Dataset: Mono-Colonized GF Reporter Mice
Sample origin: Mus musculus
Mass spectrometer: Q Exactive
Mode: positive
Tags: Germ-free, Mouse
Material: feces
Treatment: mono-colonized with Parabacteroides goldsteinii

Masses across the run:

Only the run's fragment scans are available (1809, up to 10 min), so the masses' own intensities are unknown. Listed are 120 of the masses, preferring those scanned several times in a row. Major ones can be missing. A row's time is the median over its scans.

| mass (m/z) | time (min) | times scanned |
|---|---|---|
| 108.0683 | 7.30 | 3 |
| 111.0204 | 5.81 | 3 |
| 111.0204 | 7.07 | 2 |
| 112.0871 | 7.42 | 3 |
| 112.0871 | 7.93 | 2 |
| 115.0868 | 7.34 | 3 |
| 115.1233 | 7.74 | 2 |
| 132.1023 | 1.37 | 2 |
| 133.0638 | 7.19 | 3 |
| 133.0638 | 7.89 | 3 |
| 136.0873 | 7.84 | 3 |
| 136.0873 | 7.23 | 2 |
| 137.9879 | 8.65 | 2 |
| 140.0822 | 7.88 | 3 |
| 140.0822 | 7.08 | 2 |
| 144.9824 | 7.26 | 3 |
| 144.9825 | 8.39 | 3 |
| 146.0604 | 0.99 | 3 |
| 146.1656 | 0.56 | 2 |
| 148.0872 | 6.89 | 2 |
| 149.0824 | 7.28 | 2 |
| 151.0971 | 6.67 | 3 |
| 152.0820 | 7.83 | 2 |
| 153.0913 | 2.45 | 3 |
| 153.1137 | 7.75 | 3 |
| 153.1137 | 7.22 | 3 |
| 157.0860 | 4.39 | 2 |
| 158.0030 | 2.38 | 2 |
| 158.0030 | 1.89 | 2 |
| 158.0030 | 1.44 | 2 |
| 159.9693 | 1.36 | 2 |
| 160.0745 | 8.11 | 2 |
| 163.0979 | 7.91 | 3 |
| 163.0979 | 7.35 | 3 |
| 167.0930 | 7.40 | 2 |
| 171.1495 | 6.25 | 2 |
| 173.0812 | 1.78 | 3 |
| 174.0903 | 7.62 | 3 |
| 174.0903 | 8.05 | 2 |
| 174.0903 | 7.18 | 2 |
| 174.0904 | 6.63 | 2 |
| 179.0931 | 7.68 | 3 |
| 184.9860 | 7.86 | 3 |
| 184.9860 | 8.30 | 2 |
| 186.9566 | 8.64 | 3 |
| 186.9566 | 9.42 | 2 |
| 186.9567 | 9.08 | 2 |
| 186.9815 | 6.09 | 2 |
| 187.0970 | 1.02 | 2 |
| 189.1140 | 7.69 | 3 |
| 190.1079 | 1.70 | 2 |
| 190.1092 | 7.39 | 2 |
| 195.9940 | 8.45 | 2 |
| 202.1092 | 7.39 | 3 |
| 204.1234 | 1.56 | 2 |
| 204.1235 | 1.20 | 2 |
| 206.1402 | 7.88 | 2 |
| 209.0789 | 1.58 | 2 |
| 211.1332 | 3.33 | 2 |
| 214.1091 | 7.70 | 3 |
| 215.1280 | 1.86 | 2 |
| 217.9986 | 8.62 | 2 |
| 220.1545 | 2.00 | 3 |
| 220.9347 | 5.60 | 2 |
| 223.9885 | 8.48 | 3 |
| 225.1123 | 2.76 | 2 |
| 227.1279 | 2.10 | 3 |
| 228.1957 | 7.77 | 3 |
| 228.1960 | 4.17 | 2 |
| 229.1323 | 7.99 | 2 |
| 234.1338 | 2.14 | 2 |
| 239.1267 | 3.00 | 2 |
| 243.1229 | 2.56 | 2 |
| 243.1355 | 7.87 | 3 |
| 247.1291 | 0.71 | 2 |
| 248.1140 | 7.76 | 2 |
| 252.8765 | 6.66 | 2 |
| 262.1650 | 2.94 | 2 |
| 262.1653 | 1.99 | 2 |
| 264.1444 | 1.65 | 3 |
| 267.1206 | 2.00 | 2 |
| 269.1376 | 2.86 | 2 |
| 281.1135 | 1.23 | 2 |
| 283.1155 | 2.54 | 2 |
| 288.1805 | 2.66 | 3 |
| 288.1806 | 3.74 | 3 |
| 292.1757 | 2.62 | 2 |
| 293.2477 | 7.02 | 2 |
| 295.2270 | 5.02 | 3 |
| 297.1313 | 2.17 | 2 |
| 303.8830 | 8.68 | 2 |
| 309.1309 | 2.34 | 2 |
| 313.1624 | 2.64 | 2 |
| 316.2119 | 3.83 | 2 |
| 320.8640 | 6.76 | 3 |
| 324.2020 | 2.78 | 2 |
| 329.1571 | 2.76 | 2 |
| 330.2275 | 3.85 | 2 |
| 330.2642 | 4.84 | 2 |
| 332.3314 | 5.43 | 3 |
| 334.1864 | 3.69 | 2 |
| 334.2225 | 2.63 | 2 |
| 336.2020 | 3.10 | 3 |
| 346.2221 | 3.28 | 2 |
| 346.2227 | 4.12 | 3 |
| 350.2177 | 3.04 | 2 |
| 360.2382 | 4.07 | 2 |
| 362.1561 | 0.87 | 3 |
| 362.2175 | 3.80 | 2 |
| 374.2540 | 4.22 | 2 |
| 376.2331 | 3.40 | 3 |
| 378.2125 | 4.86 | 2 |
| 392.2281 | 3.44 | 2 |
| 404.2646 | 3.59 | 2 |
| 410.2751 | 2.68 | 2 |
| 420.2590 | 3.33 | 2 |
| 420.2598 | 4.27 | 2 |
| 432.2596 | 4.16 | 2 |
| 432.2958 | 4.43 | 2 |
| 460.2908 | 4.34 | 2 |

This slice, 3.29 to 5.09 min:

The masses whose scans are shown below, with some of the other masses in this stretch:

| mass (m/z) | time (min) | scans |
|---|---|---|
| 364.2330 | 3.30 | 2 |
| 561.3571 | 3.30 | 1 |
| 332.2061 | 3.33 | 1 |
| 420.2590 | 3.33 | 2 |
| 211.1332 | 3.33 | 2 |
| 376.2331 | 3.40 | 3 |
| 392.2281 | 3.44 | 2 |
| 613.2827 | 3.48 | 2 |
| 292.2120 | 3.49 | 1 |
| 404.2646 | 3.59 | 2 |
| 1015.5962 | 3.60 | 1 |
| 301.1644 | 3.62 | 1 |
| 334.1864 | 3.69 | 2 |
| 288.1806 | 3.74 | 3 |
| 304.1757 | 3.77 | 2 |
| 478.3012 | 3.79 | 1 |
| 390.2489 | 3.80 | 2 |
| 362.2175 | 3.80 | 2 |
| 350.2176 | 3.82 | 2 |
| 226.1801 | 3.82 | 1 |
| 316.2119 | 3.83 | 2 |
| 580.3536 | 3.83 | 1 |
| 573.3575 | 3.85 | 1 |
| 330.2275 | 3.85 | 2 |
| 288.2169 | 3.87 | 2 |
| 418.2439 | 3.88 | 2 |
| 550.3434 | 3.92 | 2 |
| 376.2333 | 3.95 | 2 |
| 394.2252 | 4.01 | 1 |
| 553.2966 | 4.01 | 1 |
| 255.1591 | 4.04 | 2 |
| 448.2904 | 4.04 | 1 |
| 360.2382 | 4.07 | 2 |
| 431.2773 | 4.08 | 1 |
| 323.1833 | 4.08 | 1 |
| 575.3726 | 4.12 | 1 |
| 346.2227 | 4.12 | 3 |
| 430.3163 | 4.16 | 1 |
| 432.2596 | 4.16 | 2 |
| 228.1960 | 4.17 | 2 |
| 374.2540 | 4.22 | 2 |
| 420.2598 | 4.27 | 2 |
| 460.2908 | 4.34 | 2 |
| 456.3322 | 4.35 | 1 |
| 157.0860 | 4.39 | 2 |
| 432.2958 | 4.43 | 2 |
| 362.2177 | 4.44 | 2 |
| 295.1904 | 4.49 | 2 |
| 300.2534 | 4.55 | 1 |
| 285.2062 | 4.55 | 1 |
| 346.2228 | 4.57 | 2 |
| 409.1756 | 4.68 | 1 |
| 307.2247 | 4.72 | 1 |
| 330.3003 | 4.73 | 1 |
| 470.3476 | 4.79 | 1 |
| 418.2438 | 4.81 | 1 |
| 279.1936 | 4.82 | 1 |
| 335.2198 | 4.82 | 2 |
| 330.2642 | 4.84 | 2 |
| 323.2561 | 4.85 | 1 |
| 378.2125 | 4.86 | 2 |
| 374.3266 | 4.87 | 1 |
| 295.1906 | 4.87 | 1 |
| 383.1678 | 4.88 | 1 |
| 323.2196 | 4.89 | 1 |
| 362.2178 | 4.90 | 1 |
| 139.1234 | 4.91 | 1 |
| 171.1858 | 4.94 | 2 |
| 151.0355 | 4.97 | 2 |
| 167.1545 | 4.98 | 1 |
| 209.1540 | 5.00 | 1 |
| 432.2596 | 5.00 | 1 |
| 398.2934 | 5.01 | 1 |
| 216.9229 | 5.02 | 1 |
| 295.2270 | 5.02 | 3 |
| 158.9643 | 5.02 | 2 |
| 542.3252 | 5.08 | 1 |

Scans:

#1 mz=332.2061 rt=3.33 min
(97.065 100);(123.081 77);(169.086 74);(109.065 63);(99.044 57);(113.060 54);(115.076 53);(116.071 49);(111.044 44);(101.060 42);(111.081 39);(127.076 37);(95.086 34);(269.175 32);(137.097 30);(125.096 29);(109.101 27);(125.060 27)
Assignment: Peaks explained: 169.086 C9H13O3+, 115.076 C6H11O2+, 113.060 C6H9O2+, 109.065 C7H9O+, 99.044 C5H7O2+, 97.065 C6H9O+. Ion formula C16H30NO6+; adduct and structure open. Estimated probability 0.93.

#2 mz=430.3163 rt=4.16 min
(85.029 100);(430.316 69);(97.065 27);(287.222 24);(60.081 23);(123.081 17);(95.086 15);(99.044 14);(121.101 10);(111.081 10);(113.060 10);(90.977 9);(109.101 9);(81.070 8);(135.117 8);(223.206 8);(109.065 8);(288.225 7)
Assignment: CAR 16:1;O2, C23H43NO6, [M+H]+; acylcarnitine by its class-specific fragments. The places of the oxygens and of any double bond are not determined.

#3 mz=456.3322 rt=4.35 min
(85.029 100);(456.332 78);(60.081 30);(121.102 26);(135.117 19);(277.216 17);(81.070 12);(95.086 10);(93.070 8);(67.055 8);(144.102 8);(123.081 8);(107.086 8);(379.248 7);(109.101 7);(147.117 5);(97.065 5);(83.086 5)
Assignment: Lipid: CAR 18:2;O2 (C25H45NO6, [M+H]+).

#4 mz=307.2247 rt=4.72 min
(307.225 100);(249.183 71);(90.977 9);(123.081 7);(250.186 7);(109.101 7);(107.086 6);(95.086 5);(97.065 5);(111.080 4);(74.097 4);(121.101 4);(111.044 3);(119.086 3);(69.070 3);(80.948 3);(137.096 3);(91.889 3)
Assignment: Tentative composition C17H32NaO3+. Estimated probability 0.57.

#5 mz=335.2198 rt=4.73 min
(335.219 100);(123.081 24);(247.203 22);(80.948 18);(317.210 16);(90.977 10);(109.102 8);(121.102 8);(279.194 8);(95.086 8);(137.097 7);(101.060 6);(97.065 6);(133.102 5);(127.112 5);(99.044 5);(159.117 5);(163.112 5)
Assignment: Losses from the precursor: H2O to 317.210. Assigned ions: 317.210 C18H30NaO3+, 279.194 C15H28NaO3+, 247.203 C15H28NaO+, 137.097 C9H13O+, 109.102 C8H13+, 95.086 C7H11+. C18H32NaO4+; most likely C18H32O4 as [M+Na]+. No structure assigned. Estimated probability 0.77.

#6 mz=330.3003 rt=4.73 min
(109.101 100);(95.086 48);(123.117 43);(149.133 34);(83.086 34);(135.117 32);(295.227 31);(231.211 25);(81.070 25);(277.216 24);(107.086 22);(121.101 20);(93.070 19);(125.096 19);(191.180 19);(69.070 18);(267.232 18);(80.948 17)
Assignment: Tentative composition C19H40NO3+. A better scan would help confirm this. Estimated probability 0.86.

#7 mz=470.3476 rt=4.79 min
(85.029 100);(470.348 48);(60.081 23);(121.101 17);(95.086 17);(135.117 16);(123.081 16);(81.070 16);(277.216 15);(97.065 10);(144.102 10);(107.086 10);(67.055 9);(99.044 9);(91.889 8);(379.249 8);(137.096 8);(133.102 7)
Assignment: Lipid: CAR 19:2;O2 (C26H47NO6, [M+H]+).

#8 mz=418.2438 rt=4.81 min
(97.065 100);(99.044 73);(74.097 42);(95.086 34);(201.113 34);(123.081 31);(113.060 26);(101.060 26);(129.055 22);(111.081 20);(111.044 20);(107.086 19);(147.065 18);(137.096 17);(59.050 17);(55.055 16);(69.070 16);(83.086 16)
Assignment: Tentative composition C20H36NO8+. Estimated probability 0.77.

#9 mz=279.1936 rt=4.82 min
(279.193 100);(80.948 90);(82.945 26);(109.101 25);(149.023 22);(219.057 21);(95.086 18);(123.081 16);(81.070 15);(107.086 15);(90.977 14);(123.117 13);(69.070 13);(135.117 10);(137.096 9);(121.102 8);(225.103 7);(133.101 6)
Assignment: Ion formula C15H28NaO3+; adduct and structure open. Another ion of the same compound would help confirm this.

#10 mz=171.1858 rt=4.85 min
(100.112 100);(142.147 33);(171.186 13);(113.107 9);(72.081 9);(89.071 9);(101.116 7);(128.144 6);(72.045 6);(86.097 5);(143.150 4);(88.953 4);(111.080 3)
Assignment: Fragments: 113.107 C6H13N2+, 100.112 C6H14N+. C10H23N2+; most likely C10H22N2 as [M+H]+. No structure assigned. Estimated probability 0.88.
Chance of each structure for C10H22N2 [M+H]+:
N,N,N',N'-tetraethylethene-1,2-diamine, CCN(C=CN(CC)CC)CC (0.17)
something else (0.83)

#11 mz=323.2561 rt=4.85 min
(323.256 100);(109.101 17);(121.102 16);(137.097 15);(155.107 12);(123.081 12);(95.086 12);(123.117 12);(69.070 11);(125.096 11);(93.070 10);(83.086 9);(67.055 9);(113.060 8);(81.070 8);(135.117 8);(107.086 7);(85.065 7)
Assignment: By mass alone: 123.117 C9H15+, 109.101 C8H13+, 95.086 C7H11+, 93.070 C7H9+, 69.070 C5H9+. Candidate ion formulas, none certain: C18H36NaO3+, score 0.09. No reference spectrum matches.

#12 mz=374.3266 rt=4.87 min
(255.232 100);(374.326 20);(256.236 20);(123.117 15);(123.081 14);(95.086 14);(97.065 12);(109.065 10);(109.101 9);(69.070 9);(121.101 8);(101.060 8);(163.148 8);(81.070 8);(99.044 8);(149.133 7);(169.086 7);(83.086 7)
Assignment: Candidate ion formulas, none certain: C21H44NO4+, score 0.76. If right, neutral C21H40O4, [M+NH4]+. Under C21H44NO4+: fragments: 255.232 C16H31O2+, 123.117 C9H15+. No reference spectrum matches.

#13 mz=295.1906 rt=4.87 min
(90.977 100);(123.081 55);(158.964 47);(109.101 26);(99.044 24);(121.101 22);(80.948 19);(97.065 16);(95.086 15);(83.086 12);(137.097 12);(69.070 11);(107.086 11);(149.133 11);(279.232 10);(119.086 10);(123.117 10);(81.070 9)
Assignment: Losses from the precursor: C6H10O4 to 149.133. Tentative composition C17H27O4+. Estimated probability 0.76.

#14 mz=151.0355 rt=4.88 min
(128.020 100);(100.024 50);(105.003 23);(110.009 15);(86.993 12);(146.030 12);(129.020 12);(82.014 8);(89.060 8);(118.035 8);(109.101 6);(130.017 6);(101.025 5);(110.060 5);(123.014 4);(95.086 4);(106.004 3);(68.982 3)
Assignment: Probably not a sample metabolite as such: magnesium adduct ion, MgC5H7N2O2+. Estimated probability 0.79.

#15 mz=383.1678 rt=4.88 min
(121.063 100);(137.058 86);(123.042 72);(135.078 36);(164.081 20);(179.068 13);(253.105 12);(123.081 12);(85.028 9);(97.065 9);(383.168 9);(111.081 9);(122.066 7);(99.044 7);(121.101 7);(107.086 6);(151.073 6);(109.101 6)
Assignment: C17H28NaO8+; most likely C17H28O8 as [M+Na]+. No structure assigned. Estimated probability 0.88.

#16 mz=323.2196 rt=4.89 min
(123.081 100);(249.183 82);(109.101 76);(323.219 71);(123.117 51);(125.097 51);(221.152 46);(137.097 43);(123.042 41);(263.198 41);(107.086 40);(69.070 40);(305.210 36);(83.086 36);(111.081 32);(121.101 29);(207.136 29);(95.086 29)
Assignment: Losses from the precursor: H2O to 305.210, C2H4O2 to 263.198. C17H32NaO4+; most likely C17H32O4 as [M+Na]+. No structure assigned. Another ion of the same compound would help confirm this. Estimated probability 0.73.

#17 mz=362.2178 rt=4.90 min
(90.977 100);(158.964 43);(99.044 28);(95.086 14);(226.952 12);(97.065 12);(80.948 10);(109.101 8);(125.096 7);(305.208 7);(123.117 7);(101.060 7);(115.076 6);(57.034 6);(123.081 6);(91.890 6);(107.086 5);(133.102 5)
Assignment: Ion formula C17H32NO7+; adduct and structure open. A better scan would help confirm this. Some main peaks are unassigned, so the spectrum may be mixed.

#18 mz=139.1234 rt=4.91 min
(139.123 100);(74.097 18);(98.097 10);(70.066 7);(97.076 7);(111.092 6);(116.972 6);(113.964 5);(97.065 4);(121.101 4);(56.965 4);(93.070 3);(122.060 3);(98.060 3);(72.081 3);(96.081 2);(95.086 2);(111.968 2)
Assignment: Losses from the precursor: C2H4 to 111.092, C3H6 to 97.076. Tentative composition C8H15N2+. The call may need more than this one scan. Estimated probability 0.73.

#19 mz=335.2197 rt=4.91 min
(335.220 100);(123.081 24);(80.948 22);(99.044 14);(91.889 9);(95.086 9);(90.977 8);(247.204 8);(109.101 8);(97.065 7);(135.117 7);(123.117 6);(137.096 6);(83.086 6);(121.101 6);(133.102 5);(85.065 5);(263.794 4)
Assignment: C18H32NaO4+; most likely C18H32O4 as [M+Na]+. No structure assigned. A better scan would help confirm this. Estimated probability 0.88.

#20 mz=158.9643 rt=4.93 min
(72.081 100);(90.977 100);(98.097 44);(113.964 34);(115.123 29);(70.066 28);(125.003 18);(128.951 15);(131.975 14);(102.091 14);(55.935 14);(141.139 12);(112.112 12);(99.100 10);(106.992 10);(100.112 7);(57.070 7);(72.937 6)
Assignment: Formula: undetermined. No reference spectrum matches.

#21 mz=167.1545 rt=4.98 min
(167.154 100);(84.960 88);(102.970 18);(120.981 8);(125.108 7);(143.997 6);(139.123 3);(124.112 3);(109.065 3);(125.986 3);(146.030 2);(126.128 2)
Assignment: Tentative composition C10H19N2+. The call may need more than this one scan. Some main peaks are unassigned, so the spectrum may be mixed.

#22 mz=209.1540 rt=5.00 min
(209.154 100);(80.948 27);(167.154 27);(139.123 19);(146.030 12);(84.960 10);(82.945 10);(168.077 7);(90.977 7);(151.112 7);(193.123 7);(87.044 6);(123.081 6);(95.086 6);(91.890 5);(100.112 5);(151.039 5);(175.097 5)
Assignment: Ion formula C13H21O2+; adduct and structure open. A better scan would help confirm this.

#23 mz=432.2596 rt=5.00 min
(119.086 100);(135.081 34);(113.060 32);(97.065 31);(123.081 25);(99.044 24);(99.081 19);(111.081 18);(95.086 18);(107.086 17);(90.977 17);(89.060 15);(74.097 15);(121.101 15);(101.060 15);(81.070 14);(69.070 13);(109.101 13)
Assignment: Tentative composition C21H38NO8+. Estimated probability 0.83.

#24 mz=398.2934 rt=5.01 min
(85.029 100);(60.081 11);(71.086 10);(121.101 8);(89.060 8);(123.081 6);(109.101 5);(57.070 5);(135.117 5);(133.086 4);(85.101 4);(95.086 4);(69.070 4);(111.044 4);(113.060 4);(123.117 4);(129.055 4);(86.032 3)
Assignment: By mass alone: 109.101 C8H13+, 89.060 C4H9O2+, 85.029 C4H5O2+, 71.086 C5H11+, 60.081 C3H10N+. Commonly read as 85.029 (the acylcarnitine marker), though other structures fit. Formula: undetermined. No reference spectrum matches.

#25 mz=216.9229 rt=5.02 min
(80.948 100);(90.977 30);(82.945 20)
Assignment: Probably not a sample metabolite as such: salt cluster ion, C2O2ClF3Na3+. Estimated probability 0.97.

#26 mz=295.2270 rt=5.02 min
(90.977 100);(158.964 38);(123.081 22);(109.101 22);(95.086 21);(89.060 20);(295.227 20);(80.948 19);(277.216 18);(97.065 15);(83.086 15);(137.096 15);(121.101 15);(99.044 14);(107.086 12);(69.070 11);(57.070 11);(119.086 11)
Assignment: Losses from the precursor: H2O to 277.216. Assigned product ions: 109.101 C8H13+, 95.086 C7H11+. C18H31O3+; most likely C18H30O3 as [M+H]+. No structure assigned. Estimated probability 0.85.

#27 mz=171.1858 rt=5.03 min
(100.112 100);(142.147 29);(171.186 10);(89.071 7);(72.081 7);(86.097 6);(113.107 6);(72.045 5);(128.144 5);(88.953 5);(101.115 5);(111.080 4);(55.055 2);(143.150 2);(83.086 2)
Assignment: C10H23N2+; most likely C10H22N2 as [M+H]+. No structure assigned. Estimated probability 0.88.
Chance of each structure for C10H22N2 [M+H]+:
N,N,N',N'-tetraethylethene-1,2-diamine, CCN(C=CN(CC)CC)CC (0.17)
something else (0.83)

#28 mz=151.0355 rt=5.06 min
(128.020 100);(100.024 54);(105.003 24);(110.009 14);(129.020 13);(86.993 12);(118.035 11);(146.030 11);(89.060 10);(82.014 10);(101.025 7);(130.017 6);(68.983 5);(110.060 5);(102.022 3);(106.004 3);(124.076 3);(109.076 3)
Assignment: Probably not a sample metabolite as such: magnesium adduct ion, MgC5H7N2O2+. Estimated probability 0.79.

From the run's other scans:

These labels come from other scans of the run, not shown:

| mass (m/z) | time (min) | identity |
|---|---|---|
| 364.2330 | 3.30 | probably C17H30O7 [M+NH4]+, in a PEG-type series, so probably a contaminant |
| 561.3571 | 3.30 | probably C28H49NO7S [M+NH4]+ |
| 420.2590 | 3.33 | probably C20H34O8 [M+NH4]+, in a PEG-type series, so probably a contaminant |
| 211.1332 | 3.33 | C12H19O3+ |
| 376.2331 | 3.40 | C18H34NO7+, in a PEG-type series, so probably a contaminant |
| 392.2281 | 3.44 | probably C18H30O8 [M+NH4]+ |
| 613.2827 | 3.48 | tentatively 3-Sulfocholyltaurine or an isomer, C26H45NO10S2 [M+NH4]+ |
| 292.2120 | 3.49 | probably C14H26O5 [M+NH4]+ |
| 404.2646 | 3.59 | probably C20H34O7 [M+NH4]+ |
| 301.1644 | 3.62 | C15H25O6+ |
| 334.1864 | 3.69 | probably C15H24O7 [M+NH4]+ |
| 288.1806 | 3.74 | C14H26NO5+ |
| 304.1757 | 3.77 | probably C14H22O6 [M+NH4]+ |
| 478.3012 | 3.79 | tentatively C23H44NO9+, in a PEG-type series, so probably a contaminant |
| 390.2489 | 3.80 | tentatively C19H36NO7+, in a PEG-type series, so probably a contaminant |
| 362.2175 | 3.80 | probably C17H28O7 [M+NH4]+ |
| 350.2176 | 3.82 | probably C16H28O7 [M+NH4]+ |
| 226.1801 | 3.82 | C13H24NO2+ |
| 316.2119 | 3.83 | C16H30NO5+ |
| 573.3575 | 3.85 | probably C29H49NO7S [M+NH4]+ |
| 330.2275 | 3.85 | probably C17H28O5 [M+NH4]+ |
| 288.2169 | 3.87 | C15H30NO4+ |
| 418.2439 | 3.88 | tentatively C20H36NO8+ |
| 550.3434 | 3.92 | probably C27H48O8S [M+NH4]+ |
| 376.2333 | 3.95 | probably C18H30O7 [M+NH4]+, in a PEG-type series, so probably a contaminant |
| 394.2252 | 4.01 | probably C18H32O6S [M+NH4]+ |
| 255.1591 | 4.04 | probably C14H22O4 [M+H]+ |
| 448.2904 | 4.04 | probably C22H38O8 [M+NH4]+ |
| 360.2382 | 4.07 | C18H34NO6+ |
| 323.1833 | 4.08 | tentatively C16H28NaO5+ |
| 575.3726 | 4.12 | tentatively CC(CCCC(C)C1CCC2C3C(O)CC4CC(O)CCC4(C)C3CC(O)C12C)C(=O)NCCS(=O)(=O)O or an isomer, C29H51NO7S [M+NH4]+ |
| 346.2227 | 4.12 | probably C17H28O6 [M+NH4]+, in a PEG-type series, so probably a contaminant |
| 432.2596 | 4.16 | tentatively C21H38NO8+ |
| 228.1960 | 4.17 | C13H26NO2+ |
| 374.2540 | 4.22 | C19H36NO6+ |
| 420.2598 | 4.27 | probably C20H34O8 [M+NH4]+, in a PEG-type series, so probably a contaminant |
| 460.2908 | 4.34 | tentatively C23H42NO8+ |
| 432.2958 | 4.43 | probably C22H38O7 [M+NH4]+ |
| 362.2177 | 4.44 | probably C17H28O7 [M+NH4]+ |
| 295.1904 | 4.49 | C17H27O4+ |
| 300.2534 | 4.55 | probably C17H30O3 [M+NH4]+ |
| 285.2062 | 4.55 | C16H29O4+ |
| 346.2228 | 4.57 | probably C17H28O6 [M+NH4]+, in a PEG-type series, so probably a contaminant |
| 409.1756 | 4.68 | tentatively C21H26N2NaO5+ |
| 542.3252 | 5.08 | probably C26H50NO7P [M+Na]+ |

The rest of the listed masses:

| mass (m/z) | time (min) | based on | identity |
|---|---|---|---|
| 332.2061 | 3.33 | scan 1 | C16H30NO6+, in a PEG-type series, so probably a contaminant |
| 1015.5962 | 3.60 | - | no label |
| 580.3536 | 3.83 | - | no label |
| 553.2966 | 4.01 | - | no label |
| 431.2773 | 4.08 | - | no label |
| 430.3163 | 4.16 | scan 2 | CAR 16:1;O2, C23H43NO6 [M+H]+ |
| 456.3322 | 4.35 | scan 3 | CAR 18:2;O2, C25H45NO6 [M+H]+ |
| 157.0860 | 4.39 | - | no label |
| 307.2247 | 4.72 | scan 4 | tentatively C17H32NaO3+ |
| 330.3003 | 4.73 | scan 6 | tentatively C19H40NO3+ |
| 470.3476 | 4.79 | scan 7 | CAR 19:2;O2, C26H47NO6 [M+H]+ |
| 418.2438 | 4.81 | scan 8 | tentatively C20H36NO8+ |
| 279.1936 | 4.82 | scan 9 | probably C15H28NaO3+ |
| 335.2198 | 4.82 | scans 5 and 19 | probably C18H32O4 [M+Na]+ |
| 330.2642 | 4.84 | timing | probably [M+NH4]+ of the molecule that gives 335.2198 (C18H32O4) |
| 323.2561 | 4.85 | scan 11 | no label |
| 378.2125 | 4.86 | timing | probably [M+NH4]+ of the molecule that gives 383.1678 (C17H28O8) |
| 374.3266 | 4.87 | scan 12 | no label |
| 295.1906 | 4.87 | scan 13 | tentatively C17H27O4+ |
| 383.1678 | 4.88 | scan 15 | probably C17H28O8 [M+Na]+ |
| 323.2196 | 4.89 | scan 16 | probably C17H32O4 [M+Na]+ |
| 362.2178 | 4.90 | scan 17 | probably C17H32NO7+ (the spectrum may be mixed) |
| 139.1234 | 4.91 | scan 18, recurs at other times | tentatively C8H15N2+ (perhaps background, or a peak's tail) |
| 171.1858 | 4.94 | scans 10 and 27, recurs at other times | probably C10H22N2 [M+H]+ (perhaps background, or a peak's tail) |
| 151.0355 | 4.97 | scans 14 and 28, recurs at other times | probably a magnesium adduct ion (perhaps background, or a peak's tail) |
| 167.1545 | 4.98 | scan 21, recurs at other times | tentatively C10H19N2+ (the spectrum may be mixed) (perhaps background, or a peak's tail) |
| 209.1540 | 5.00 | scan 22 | probably C13H21O2+ |
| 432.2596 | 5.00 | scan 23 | tentatively C21H38NO8+ |
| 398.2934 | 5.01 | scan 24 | no label |
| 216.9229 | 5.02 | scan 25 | probably a salt cluster ion |
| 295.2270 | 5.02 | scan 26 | probably C18H30O3 [M+H]+ |
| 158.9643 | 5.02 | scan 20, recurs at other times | no label (perhaps background, or a peak's tail) |

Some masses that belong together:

- At 4.82 min, 2 masses probably come from one molecule, C18H32O4: 335.2198 [M+Na]+ and 330.2642 [M+NH4]+.
- At 4.88 min, 2 masses probably come from one molecule, C17H28O8: 383.1678 [M+Na]+ and 378.2125 [M+NH4]+.